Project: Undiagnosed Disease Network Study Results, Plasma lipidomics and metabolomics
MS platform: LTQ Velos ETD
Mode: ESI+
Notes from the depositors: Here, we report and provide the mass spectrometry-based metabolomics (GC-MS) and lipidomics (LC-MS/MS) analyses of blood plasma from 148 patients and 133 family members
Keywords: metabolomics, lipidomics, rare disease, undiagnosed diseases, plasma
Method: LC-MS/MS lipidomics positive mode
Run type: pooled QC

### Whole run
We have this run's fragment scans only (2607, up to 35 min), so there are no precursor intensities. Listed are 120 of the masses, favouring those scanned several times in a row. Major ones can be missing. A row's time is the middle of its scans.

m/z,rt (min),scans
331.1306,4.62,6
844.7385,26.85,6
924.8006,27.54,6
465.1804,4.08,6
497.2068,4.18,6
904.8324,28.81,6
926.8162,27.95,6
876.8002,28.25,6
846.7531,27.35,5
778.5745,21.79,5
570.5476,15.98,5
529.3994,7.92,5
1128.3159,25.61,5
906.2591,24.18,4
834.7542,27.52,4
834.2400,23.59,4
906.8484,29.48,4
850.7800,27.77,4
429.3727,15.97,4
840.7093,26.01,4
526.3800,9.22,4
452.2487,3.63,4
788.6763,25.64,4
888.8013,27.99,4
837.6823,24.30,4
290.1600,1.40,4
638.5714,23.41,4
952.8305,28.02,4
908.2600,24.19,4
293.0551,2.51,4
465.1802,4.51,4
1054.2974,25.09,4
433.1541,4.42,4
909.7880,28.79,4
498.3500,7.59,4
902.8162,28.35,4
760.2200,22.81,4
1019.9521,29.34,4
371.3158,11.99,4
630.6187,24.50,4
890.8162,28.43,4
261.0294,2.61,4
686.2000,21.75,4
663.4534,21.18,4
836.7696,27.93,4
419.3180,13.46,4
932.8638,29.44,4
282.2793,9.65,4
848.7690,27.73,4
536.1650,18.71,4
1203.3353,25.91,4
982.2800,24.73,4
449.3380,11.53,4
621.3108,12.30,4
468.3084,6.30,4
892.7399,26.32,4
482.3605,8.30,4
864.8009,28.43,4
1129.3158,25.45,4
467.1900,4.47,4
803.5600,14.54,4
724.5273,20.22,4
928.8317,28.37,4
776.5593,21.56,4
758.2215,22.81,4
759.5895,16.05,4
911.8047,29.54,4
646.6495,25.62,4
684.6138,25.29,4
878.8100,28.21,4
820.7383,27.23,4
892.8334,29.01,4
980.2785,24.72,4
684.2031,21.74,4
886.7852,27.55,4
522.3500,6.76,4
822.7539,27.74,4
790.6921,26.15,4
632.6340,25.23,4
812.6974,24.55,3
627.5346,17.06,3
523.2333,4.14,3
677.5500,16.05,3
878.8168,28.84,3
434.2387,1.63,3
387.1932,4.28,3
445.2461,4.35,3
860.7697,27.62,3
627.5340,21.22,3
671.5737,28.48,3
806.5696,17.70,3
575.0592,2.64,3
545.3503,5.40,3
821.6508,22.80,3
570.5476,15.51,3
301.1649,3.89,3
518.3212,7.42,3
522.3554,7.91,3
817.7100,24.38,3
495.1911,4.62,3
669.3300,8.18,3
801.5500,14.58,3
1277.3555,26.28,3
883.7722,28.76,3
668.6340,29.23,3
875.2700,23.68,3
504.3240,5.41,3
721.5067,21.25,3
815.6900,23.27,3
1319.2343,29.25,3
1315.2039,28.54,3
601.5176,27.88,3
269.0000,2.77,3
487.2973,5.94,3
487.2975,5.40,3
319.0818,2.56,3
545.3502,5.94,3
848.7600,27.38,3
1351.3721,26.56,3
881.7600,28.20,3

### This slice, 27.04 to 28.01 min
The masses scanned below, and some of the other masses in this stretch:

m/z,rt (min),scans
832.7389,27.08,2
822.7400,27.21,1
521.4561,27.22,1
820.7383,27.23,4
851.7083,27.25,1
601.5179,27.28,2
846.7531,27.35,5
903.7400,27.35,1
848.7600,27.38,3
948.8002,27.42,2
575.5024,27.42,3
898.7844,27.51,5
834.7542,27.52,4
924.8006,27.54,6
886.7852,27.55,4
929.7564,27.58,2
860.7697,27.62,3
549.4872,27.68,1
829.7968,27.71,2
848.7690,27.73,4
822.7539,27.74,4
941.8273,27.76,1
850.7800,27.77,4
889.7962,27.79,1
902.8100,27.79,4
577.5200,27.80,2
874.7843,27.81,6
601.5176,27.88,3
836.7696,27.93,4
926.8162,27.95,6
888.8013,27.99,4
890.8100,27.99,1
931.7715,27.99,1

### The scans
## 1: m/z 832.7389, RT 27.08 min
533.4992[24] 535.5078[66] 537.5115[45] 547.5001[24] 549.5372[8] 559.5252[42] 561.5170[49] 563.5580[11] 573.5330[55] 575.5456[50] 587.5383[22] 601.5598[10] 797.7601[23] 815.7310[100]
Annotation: Ion formula C52H98NO6+; adduct and structure open. A better scan would help confirm this.

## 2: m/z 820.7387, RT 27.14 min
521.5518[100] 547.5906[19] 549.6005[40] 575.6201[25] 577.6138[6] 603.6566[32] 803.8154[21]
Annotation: Ion formula C51H98NO6+; adduct and structure open. A better scan would help confirm this.

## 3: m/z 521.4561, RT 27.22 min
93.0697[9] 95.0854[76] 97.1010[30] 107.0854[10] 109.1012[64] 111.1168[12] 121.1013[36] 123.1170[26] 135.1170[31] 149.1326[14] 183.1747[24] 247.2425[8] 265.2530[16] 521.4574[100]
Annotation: Likely formula C33H62O5 ([M+H-H2O]+, ion C33H61O4+). Confidence 0.95. Likely class: Glycerolipids.
Fragment ions:
  m/z 93.0697 C7H9+
  m/z 95.0854 C7H11+
  m/z 97.1010 C7H13+
  m/z 107.0854 C8H11+
  m/z 109.1012 C8H13+
  m/z 111.1168 C8H15+
  m/z 121.1013 C9H13+
  m/z 123.1170 C9H15+
  m/z 135.1170 C10H15+
  m/z 149.1326 C11H17+
  m/z 183.1747 C12H23O+
  m/z 247.2425 C18H31+
  m/z 265.2530 C18H33O+
  m/z 521.4574 precursor

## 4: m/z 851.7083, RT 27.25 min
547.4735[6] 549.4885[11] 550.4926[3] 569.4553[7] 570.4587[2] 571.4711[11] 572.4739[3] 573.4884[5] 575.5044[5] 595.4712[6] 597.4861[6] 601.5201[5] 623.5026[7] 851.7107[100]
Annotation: Likely formula C53H96O6 ([M+Na]+, ion C53H96NaO6+). Confidence 0.97.
Fragment ions:
  m/z 547.4735 C35H63O4+
  m/z 595.4712 C37H64NaO4+
  m/z 623.5026 C39H68NaO4+
  m/z 851.7107 precursor

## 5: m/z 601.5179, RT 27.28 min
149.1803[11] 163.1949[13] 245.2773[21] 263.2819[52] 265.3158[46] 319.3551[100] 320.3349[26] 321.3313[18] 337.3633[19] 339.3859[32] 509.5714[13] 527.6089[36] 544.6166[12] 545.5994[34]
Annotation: Ion formula probably C39H69O4+. A better scan would help confirm this.

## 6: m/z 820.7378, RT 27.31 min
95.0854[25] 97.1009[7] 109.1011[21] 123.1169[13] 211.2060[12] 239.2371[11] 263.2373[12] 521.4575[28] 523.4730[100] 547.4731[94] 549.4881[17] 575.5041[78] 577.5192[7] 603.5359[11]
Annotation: [M+NH4]+ of TG 48:2, C51H94O6 (rule-based lipid annotation).
Fragment ions:
  m/z 95.0854 C7H11+
  m/z 97.1009 C7H13+
  m/z 109.1011 C8H13+
  m/z 123.1169 C9H15+
  m/z 211.2060 C14H27O+
  m/z 239.2371 C16H31O+
  m/z 263.2373 C18H31O+
  m/z 521.4575 C33H61O4+
  m/z 523.4730 C33H63O4+
  m/z 547.4731 C35H63O4+
  m/z 549.4881 C35H65O4+
  m/z 575.5041 C37H67O4+
  m/z 577.5192 C37H69O4+
  m/z 603.5359 C39H71O4+

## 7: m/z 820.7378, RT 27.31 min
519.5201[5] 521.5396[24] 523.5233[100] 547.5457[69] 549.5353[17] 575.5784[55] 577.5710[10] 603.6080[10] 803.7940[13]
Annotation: Ion formula C51H98NO6+; adduct and structure open. A better scan would help confirm this.

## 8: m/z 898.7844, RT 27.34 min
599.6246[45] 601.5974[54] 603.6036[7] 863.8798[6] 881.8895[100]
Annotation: Ion formula C57H104NO6+; adduct and structure open. A better scan would help confirm this. Some main peaks are unassigned, so the spectrum may be mixed.

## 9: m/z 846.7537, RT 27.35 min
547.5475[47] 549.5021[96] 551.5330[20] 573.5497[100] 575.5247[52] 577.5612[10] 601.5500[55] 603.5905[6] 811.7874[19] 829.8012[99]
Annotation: Ion formula probably C53H100NO6+.

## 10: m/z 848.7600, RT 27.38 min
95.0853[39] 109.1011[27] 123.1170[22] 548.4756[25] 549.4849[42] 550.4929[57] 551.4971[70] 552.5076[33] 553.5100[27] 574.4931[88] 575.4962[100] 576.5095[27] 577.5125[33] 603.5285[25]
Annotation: Ion formula C53H100NO6+; adduct and structure open. The selected precursor is its M+2 isotope peak.

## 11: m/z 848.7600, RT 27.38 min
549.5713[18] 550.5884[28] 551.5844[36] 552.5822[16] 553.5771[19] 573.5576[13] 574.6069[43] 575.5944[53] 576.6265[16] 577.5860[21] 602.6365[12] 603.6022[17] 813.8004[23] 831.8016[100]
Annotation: Ion formula probably C53H100NO6+. The selected precursor is its M+2 isotope peak.

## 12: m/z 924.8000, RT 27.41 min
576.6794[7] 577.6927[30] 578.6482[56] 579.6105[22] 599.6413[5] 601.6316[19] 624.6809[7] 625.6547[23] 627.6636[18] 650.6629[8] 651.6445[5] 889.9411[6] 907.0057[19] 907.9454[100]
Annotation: Ion formula C59H106NO6+; adduct and structure open. A better scan would help confirm this.

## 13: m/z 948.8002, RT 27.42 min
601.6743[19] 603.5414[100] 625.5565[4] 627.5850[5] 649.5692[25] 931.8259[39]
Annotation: Ion formula C61H106NO6+; adduct and structure open. Confidence 0.98.
Fragment ions:
  m/z 625.5565 C42H73O3+
  m/z 627.5850 C46H75+

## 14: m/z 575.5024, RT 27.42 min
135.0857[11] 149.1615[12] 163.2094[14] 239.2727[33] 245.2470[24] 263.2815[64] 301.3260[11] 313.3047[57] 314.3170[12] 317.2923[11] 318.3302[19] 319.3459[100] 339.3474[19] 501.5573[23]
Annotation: Ion formula C37H67O4+; adduct and structure open. A better scan would help confirm this.

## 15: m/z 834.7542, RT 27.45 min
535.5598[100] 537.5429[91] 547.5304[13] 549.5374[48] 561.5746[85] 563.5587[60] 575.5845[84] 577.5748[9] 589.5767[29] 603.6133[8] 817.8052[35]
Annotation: Ion formula probably C52H100NO6+.

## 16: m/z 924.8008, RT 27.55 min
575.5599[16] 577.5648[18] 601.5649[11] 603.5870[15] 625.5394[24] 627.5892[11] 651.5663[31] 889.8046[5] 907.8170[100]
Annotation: Ion formula C59H106NO6+; adduct and structure open.

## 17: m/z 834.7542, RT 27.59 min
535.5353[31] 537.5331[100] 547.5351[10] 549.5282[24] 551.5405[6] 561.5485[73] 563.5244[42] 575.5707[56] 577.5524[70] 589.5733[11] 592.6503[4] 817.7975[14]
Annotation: Ion formula probably C52H100NO6+. A better scan would help confirm this.

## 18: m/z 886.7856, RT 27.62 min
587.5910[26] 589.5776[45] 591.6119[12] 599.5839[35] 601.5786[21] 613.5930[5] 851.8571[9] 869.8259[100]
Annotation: Ion formula C56H104NO6+; adduct and structure open. A better scan would help confirm this. Some main peaks are unassigned, so the spectrum may be mixed.

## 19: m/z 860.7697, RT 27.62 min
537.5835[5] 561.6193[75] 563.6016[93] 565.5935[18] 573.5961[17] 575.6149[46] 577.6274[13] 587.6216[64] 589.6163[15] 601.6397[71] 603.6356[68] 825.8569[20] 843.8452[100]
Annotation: Ion formula probably C54H102NO6+.

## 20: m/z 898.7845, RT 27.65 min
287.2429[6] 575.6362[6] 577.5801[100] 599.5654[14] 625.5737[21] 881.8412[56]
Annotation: Ion formula probably C57H104NO6+. Confidence 0.55.
Fragment ions:
  m/z 599.5654 C40H73NO2+•

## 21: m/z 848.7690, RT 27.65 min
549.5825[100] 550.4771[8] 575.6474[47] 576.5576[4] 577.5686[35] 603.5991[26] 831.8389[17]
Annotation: Ion formula probably C53H102NO6+. A better scan would help confirm this. Confidence 0.87.
Fragment ions:
  m/z 575.6474 C41H83+

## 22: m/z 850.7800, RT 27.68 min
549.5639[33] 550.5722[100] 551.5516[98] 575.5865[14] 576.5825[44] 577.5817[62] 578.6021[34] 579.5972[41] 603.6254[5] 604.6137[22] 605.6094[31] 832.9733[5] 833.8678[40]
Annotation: Ion formula probably C53H102NO6+. The selected precursor is its M+2 isotope peak. Confidence 0.51.

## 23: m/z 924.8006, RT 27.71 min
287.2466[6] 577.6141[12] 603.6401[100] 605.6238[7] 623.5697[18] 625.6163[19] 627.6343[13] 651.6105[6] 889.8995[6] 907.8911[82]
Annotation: Ion formula probably C59H106NO6+.

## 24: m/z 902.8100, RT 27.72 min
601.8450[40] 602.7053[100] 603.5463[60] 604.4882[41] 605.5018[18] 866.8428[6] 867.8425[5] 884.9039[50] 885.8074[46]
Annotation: Ion formula probably C57H106NO6+. The selected precursor is its M+2 isotope peak.

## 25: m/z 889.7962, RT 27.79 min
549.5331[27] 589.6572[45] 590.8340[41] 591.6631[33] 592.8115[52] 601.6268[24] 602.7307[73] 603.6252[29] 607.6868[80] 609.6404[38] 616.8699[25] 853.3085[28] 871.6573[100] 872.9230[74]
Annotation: Ion formula C55H105N2O6+; adduct and structure open. This ion alone may not settle the call.

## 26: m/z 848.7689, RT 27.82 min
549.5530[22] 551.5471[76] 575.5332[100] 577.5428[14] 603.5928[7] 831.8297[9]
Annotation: Ion formula C53H102NO6+; adduct and structure open. A better scan would help confirm this.

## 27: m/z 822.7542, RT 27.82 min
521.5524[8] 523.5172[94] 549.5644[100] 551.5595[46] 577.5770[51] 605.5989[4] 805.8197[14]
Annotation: Ion formula probably C51H100NO6+. A better scan would help confirm this.

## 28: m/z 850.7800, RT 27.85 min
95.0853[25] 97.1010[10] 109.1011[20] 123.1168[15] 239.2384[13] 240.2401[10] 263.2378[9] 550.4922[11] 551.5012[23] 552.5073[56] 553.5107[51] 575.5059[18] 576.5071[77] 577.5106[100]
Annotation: Ion formula C53H102NO6+; adduct and structure open. The selected precursor is its M+2 isotope peak.

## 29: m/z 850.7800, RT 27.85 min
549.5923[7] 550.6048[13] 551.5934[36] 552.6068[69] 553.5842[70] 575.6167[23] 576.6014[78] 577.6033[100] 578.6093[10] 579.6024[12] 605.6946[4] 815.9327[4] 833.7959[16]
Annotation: Ion formula probably C53H102NO6+. The selected precursor is its M+2 isotope peak.

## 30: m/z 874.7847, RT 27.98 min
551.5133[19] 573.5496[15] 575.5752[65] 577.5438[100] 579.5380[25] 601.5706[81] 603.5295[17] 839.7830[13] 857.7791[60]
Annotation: Ion formula probably C55H104NO6+. Confidence 0.80. Likely class: Glycerolipids.
Fragment ions:
  m/z 573.5496 C38H71NO2+•
  m/z 575.5752 C39H75O2+
  m/z 579.5380 C37H71O4+

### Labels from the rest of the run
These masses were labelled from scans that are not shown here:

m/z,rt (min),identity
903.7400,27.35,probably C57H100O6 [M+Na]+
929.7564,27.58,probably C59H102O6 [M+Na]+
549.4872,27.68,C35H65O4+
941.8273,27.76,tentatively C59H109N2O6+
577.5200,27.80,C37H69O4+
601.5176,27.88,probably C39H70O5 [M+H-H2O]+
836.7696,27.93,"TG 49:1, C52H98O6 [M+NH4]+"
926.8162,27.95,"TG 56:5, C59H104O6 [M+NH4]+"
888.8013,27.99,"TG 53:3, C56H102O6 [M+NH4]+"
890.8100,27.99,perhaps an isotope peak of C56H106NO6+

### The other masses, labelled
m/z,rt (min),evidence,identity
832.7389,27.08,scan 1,probably C52H98NO6+
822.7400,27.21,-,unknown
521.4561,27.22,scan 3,probably C33H62O5 [M+H-H2O]+
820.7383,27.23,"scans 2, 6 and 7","TG 48:2, C51H94O6 [M+NH4]+"
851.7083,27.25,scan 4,probably C53H96O6 [M+Na]+
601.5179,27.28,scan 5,tentatively C39H69O4+
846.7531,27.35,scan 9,tentatively C53H100NO6+
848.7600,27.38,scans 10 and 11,perhaps an isotope peak of C53H100NO6+
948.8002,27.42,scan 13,C61H106NO6+
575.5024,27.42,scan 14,probably C37H67O4+
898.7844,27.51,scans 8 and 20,probably C57H104NO6+ (the spectrum may be mixed)
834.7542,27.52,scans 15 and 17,tentatively C52H100NO6+
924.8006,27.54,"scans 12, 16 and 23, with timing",probably [M+NH4]+ of the molecule that gives 929.7564 (C59H102O6)
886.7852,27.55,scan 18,probably C56H104NO6+ (the spectrum may be mixed)
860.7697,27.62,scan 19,tentatively C54H102NO6+
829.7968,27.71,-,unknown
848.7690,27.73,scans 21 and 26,tentatively C53H102NO6+
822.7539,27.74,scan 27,tentatively C51H100NO6+
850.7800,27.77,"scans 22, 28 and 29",perhaps an isotope peak of C53H102NO6+
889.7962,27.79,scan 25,probably C55H105N2O6+
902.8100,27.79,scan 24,perhaps an isotope peak of C57H106NO6+
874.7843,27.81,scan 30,tentatively C55H104NO6+
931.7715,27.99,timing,probably [M+Na]+ of the molecule that gives 926.8162 (TG 56:5)

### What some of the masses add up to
- At 27.58 min, 2 masses probably come from one molecule, C59H102O6: 929.7564 [M+Na]+ and 924.8006 [M+NH4]+.
- At 27.95 min, 2 masses probably come from one molecule, TG 56:5 (C59H104O6): 926.8162 [M+NH4]+ and 931.7715 [M+Na]+.